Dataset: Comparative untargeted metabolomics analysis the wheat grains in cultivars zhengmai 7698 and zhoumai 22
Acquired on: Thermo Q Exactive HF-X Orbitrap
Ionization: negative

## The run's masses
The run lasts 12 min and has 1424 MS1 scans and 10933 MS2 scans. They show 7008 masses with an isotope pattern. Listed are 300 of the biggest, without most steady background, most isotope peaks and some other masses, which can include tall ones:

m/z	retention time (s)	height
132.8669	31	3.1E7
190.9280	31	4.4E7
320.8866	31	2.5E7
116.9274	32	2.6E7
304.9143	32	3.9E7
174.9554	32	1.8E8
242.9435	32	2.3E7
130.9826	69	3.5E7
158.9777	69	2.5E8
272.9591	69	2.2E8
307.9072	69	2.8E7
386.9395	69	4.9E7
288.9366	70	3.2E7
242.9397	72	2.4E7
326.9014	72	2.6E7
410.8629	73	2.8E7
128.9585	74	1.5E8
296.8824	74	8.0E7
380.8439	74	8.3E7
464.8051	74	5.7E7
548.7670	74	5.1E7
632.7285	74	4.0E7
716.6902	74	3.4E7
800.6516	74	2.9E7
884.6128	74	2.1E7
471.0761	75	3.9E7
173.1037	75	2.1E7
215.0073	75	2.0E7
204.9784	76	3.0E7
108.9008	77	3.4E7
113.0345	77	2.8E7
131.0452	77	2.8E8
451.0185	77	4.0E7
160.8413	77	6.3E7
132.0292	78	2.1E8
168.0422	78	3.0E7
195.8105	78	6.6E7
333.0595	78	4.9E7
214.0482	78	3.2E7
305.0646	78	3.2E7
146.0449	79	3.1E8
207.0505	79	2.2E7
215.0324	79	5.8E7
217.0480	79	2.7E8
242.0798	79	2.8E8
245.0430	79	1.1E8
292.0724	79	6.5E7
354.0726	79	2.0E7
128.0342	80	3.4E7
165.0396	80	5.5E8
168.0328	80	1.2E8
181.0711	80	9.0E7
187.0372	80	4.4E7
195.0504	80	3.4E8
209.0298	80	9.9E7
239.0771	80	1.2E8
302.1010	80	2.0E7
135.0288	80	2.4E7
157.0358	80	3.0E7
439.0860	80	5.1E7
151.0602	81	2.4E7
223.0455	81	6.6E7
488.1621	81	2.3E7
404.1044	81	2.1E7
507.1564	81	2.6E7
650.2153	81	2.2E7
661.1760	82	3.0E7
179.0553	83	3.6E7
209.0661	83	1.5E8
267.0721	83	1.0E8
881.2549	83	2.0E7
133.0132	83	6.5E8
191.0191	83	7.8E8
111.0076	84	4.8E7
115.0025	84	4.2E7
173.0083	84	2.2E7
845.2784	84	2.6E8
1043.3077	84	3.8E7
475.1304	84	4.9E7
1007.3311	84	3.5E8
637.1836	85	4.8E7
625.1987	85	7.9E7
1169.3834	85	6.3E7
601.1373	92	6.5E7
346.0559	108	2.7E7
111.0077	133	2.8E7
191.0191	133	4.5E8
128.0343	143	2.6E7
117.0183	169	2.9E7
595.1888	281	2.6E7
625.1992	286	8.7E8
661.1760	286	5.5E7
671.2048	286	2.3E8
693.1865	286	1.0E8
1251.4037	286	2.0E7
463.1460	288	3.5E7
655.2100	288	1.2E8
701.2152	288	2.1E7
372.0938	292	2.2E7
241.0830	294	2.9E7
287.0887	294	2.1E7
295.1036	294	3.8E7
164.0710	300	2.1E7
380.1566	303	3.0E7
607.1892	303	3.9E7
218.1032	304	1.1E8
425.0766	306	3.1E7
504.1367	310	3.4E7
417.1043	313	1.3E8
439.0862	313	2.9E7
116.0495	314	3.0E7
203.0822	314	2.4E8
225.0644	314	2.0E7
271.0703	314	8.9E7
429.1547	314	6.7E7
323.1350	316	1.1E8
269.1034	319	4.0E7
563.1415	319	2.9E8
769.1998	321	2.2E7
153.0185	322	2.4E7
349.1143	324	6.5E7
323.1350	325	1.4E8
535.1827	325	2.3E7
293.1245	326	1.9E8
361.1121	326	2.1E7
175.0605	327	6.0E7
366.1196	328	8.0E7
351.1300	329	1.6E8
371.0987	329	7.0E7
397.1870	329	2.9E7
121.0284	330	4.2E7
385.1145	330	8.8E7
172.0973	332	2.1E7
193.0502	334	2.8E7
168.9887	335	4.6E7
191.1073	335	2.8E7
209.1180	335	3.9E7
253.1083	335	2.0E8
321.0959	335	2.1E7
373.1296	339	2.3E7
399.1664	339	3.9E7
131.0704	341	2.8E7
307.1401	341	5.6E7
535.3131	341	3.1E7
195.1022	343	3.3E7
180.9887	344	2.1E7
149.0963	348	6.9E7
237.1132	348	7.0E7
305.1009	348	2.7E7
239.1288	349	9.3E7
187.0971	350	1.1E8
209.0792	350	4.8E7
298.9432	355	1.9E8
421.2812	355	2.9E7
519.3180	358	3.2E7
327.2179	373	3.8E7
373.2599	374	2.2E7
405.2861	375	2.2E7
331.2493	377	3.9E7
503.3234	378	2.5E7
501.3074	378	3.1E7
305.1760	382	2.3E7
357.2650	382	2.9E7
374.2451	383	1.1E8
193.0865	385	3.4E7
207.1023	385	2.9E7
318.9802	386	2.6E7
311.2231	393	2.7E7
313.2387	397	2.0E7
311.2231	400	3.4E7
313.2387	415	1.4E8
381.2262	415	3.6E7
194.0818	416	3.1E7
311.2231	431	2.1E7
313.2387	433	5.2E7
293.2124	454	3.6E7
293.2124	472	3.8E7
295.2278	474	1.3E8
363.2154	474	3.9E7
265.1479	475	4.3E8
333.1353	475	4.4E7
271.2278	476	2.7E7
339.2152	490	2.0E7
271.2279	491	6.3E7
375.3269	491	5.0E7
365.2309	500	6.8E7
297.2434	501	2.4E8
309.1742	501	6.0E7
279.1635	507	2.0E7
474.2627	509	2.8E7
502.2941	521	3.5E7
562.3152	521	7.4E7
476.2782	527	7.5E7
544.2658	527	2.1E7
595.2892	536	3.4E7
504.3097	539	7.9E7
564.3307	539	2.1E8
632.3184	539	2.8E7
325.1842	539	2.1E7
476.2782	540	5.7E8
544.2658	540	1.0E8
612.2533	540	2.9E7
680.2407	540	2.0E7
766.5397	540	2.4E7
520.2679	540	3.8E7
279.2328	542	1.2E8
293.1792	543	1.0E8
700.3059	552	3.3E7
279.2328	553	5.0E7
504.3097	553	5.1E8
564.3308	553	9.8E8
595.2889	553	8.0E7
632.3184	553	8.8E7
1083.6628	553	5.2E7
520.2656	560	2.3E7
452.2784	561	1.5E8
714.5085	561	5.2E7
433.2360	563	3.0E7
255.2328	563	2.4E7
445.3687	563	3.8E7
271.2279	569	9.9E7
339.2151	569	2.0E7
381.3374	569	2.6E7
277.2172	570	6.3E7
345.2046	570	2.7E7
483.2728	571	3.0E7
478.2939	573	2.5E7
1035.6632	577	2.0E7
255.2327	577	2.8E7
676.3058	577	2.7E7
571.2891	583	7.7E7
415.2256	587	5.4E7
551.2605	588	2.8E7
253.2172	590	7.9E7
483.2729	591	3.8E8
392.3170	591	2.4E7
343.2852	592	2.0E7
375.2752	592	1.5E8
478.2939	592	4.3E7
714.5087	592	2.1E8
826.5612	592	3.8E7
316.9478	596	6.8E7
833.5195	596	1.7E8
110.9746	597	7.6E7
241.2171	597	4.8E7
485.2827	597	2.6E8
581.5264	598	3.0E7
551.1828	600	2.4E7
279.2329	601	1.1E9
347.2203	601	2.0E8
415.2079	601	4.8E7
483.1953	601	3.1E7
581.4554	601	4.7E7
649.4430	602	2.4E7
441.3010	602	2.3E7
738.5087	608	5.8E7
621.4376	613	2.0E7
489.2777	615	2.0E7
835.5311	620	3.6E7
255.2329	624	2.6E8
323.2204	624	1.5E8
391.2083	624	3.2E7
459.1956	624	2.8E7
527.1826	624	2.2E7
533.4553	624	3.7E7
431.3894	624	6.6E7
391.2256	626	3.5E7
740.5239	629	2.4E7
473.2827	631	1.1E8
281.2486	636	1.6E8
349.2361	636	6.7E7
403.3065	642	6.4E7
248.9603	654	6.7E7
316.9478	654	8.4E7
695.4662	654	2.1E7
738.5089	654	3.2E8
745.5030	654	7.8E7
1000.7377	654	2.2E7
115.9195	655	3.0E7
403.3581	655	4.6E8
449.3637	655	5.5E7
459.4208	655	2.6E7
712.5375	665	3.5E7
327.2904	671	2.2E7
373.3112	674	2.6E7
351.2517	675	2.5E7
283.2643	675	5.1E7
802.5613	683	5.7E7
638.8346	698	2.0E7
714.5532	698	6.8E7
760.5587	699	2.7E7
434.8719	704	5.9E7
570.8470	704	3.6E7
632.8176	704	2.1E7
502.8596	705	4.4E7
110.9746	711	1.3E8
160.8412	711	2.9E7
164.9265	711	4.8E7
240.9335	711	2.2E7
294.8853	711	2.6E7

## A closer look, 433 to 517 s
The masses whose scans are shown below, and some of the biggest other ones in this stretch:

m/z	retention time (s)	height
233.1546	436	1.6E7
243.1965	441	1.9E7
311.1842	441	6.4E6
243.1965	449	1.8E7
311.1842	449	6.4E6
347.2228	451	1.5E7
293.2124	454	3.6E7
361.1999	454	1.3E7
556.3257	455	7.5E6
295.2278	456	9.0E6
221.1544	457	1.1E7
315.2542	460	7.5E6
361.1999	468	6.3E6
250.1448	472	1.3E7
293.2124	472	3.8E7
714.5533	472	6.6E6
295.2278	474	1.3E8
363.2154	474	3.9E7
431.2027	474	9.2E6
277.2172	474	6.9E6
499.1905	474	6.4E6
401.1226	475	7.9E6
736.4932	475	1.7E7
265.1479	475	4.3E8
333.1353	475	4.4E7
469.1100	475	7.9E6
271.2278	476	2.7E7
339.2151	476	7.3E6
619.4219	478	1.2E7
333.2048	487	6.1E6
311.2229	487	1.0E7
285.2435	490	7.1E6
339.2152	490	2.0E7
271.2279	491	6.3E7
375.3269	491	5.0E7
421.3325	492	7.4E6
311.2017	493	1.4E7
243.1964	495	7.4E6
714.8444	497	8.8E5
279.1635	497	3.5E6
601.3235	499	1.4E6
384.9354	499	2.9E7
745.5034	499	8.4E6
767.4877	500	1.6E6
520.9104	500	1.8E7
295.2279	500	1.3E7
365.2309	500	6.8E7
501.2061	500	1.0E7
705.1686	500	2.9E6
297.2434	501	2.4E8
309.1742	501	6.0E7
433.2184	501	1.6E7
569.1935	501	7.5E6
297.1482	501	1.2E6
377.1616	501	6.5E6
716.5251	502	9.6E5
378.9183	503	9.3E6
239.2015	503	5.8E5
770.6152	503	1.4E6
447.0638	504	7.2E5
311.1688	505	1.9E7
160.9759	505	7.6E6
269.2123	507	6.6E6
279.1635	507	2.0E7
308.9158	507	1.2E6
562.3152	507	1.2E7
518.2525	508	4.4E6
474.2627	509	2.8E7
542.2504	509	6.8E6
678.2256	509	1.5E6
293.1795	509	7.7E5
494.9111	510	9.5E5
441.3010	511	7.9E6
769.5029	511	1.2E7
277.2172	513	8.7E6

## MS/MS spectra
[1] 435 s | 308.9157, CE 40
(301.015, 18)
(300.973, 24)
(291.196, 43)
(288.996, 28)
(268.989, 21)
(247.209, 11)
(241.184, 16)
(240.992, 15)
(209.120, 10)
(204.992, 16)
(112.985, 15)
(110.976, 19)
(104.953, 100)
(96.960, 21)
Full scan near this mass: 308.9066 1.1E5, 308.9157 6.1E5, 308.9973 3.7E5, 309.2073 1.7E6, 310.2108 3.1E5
Reads as inorganic or metal-containing ion. The spectrum may be mixed.

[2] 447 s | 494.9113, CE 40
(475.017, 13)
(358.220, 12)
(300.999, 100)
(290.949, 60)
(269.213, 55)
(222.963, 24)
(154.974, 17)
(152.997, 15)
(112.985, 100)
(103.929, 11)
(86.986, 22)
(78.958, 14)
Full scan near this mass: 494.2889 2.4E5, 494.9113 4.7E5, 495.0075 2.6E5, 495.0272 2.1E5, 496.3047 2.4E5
Reads as inorganic or metal-containing ion. A better scan would help confirm this. The spectrum may be mixed.

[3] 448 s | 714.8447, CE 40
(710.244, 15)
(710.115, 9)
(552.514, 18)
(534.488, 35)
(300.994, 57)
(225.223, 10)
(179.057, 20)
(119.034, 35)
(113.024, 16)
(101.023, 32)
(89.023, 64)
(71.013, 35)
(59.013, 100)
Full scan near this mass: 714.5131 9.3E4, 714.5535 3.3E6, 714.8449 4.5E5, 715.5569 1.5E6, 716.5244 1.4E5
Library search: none. No confident formula. The spectrum may be mixed.

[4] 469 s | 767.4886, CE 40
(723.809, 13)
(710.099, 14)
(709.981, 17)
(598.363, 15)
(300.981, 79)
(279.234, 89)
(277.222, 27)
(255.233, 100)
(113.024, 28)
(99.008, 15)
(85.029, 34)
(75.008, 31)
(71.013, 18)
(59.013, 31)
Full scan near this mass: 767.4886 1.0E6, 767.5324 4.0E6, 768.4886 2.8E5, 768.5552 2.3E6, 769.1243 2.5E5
Tentative composition C42H72O10P-. The spectrum may be mixed.

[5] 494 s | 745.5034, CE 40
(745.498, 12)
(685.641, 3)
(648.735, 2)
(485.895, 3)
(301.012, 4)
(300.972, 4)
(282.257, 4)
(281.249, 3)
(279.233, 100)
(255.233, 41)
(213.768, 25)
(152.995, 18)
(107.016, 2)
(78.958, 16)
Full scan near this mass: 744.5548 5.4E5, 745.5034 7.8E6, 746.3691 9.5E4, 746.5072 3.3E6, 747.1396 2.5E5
Level 3: PG 16:0_18:2 | C40H75O10P | [M-H]-. Double-bond positions are not determined.
Assigned peaks:
- 78.958 O3P-
- 152.995 C3H6O5P-
- 745.498 C40H74O10P- (precursor)

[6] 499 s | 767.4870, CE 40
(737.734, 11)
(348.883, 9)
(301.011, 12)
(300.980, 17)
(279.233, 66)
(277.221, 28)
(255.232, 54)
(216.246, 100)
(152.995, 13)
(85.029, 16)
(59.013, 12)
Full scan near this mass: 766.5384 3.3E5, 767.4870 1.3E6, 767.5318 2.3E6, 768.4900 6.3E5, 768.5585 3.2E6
Tentative composition C42H72O10P-. The spectrum may be mixed.

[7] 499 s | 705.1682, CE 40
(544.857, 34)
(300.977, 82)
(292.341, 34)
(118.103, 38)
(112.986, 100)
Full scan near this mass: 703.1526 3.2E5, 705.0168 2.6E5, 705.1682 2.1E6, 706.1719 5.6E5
Formula only (level 4): C29H34F3N2O13P, [M-H]-.
Assigned peaks:
- 112.986 C2F3O2-
- 118.103 C6H13FN-

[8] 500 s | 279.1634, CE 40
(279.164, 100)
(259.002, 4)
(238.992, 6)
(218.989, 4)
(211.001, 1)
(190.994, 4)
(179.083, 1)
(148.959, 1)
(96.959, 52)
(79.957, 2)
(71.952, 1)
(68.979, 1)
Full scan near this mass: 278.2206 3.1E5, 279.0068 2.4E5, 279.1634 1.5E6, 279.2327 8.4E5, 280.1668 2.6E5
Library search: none. Ranked ion formulas (unconfirmed): C13H27O4S-, score 0.21.

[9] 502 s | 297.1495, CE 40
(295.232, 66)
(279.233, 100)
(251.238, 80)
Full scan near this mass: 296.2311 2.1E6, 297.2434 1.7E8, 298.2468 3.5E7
Tentative composition C14H26NaO3S-. This ion alone may not settle the call. The spectrum may be mixed.

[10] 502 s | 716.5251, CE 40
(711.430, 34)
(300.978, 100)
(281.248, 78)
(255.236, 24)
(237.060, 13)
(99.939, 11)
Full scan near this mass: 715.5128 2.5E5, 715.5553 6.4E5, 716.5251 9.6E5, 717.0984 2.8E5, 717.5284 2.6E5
Tentative composition C39H75NO8P-.

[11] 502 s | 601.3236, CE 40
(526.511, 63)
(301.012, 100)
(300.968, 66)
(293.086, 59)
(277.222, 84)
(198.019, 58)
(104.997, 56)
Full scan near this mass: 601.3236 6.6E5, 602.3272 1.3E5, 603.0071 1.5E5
Tentative composition C30H49O12-. A better scan would help confirm this.

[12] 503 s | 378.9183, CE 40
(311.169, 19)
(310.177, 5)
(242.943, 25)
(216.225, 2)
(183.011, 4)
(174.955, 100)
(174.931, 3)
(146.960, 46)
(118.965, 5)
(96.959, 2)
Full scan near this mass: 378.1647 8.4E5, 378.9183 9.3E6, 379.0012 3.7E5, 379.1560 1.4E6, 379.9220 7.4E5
Reads as inorganic or metal-containing ion.

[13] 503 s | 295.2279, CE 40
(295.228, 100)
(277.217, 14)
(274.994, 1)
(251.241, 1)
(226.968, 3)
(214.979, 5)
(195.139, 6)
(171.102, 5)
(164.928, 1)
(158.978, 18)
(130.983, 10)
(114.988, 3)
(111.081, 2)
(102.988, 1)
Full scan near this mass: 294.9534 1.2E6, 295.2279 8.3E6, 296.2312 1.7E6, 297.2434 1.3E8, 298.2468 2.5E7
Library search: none. No confident formula.

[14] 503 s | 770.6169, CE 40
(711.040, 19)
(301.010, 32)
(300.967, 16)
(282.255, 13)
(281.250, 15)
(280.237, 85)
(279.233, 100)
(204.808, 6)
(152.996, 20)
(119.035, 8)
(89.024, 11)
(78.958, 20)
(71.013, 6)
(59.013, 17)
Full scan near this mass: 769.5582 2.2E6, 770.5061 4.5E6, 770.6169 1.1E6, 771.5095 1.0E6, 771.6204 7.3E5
Tentative composition C44H84NO9-. Much of the strong signal is not assigned to this ion. The spectrum may be mixed.

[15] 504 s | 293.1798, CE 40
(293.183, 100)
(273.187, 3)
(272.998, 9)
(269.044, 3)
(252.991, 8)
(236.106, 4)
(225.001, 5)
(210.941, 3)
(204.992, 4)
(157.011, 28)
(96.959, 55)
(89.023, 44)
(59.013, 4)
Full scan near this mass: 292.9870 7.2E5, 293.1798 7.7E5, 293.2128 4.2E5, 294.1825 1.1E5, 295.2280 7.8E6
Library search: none. Ranked ion formulas (unconfirmed): C14H29O4S-, score 0.41. The spectrum may be mixed.

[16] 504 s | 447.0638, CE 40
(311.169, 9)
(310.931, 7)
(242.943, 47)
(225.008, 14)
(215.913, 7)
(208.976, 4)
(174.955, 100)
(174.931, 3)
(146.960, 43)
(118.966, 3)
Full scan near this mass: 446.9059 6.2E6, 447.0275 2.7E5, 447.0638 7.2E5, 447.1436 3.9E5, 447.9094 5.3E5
Reads as inorganic or metal-containing ion. The spectrum may be mixed.

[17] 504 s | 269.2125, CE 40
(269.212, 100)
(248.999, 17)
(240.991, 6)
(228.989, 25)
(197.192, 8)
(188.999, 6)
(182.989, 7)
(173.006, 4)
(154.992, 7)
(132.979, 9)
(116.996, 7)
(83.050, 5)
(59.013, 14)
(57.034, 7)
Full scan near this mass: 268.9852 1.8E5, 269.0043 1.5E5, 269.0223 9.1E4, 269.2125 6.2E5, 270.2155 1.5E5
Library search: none. No confident formula.

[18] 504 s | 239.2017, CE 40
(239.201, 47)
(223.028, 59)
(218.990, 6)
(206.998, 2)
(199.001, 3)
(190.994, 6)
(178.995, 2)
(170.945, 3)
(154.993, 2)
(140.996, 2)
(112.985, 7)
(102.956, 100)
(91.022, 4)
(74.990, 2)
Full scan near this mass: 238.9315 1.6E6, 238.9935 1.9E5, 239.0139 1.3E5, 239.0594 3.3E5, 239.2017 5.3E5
Ion formula C15H27O2-; adduct and structure open. This ion alone may not settle the call. Much of the strong signal is not assigned to this ion. The spectrum may be mixed.

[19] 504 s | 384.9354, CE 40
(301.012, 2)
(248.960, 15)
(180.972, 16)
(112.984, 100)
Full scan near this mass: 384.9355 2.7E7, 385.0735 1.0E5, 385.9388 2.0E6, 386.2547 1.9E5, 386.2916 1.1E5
Likely salt cluster ion: C6O6F9Na2-.

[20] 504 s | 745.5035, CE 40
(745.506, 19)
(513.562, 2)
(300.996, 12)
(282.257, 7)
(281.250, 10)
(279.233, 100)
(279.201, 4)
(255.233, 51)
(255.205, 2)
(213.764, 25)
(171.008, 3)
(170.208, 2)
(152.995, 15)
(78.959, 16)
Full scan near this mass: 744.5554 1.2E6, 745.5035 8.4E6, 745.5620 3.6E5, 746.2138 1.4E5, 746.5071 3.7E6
Lipid: PG 16:0_18:2 (C40H75O10P, [M-H]-).
Assigned peaks:
- 78.959 O3P-
- 152.995 C3H6O5P-
- 745.506 C40H74O10P- (precursor)

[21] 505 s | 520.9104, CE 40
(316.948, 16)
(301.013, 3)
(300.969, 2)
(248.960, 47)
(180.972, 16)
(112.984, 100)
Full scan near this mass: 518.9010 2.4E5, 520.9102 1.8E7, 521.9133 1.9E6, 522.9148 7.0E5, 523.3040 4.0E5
Reads as inorganic or metal-containing ion.

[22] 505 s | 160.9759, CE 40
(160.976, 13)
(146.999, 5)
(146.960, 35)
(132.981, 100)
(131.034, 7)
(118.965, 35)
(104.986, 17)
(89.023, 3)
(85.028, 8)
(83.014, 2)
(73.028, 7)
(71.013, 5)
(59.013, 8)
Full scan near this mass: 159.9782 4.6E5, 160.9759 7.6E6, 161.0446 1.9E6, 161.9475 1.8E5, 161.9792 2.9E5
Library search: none. No confident formula. Losses from the precursor: CO to 132.981, C2H2O to 118.965.

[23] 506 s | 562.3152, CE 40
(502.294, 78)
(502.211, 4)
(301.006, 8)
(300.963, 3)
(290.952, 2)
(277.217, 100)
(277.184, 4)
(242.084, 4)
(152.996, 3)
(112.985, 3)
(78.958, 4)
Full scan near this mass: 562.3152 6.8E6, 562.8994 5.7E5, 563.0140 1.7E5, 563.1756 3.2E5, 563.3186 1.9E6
lysophosphatidylcholine; LPC 18:3; C26H48NO7P; [M+HCOO]-. The chain is known only by its carbons and double bonds.
Assigned peaks:
- 78.958 O3P-

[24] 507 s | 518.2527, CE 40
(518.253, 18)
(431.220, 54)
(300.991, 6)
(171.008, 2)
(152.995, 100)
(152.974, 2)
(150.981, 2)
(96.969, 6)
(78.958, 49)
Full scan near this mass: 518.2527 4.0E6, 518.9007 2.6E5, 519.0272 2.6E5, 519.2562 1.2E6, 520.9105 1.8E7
Lipid LPS 18:3 (C24H42NO9P, [M-H]-); chains and positions are not fixed.
Assigned peaks:
- 78.958 O3P-
- 96.969 H2O4P-
- 152.995 C3H6O5P-
- 518.253 C24H41NO9P- (precursor)

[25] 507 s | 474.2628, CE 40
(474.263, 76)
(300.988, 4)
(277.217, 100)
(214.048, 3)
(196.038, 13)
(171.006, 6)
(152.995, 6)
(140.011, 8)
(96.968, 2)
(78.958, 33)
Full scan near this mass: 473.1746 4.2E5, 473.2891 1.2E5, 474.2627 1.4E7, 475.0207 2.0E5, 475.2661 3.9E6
LPE 18:3, C23H42NO7P, [M-H]-; lysophosphatidylethanolamine by its class-specific fragments. The chain is known only by its carbons and double bonds.
Assigned peaks:
- 78.958 O3P-
- 140.011 C2H7NO4P-
- 152.995 C3H6O5P-
- 171.006 C3H8O6P-
- 196.038 C5H11NO5P-
- 474.263 C23H41NO7P- (precursor)

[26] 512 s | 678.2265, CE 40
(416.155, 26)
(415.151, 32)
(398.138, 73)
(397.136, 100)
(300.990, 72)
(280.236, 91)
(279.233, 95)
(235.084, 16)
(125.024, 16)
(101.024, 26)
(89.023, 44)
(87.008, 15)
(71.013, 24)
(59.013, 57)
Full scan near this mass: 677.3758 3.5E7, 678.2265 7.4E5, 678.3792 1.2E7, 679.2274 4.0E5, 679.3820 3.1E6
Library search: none. No confident formula. The spectrum may be mixed.

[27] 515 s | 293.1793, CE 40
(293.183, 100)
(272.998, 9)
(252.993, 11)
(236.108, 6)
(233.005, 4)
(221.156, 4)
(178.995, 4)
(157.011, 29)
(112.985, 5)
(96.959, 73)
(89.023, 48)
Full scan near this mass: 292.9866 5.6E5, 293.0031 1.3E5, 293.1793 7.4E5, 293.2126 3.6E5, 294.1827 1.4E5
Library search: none. Ranked ion formulas (unconfirmed): C14H29O4S-, score 0.70. The first would be C14H30O4S as [M-H]-. Under C14H29O4S-: fragments: 221.156 C11H25O2S-, 96.959 HO4S-, 89.023 C3H5O3-. The spectrum may be mixed.

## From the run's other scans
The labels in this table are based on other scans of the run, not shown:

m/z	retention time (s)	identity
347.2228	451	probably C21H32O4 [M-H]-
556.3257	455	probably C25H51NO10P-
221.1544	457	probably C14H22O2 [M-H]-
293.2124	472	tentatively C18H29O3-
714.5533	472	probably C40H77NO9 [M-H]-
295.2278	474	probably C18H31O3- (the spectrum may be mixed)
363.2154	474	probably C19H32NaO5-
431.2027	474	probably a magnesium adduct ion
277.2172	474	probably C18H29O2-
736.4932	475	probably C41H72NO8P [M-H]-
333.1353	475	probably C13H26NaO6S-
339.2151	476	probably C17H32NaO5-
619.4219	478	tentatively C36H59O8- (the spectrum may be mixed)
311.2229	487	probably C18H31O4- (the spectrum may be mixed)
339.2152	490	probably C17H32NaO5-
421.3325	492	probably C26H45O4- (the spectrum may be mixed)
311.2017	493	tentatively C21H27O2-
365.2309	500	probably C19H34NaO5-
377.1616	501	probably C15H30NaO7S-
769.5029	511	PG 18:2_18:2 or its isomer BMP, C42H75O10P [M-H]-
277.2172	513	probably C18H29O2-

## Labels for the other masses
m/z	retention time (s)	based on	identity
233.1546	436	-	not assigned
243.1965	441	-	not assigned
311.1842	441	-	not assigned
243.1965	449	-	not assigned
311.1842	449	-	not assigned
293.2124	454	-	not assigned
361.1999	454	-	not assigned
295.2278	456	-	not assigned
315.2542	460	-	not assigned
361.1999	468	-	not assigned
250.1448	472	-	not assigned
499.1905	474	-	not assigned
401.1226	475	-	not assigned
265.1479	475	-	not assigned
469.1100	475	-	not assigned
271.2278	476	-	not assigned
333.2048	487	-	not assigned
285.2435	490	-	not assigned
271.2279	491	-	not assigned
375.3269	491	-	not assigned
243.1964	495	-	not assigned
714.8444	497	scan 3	not assigned
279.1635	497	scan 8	not assigned
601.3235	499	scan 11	tentatively C30H49O12-
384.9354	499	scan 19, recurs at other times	probably a salt cluster ion (perhaps background, or a peak's tail)
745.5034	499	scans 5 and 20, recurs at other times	PG 16:0_18:2 or its isomer BMP, C40H75O10P [M-H]- (perhaps background, or a peak's tail)
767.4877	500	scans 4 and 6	tentatively C42H72O10P- (the spectrum may be mixed)
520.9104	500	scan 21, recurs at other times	probably an inorganic or metal-containing ion (perhaps background, or a peak's tail)
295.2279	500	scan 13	not assigned
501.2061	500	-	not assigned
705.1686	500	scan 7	probably C29H34F3N2O13P [M-H]-
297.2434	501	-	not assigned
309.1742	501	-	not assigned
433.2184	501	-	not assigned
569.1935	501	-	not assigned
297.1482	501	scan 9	tentatively C14H26NaO3S- (the spectrum may be mixed)
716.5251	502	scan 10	tentatively C39H75NO8P-
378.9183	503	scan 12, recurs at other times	probably an inorganic or metal-containing ion (perhaps background, or a peak's tail)
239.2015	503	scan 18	probably C15H27O2- (the spectrum may be mixed)
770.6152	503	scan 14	tentatively C44H84NO9- (the spectrum may be mixed)
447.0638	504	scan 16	probably an inorganic or metal-containing ion
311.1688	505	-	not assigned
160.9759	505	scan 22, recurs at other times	not assigned (perhaps background, or a peak's tail)
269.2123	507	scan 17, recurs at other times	not assigned (perhaps background, or a peak's tail)
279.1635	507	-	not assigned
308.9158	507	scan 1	probably an inorganic or metal-containing ion
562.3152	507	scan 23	LPC 18:3, C26H48NO7P [M+HCOO]-
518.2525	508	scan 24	LPS 18:3, C24H42NO9P [M-H]-
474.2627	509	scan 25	LPE 18:3, C23H42NO7P [M-H]-
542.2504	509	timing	probably [M-H+HCOONa]- of the molecule that gives 474.2627 (LPE 18:3)
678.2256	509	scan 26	not assigned
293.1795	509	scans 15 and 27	not assigned
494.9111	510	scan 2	probably an inorganic or metal-containing ion
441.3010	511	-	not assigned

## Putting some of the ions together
- At 509 s, 2 masses probably come from one molecule, LPE 18:3 (C23H42NO7P): 474.2627 [M-H]- and 542.2504 [M-H+HCOONa]-.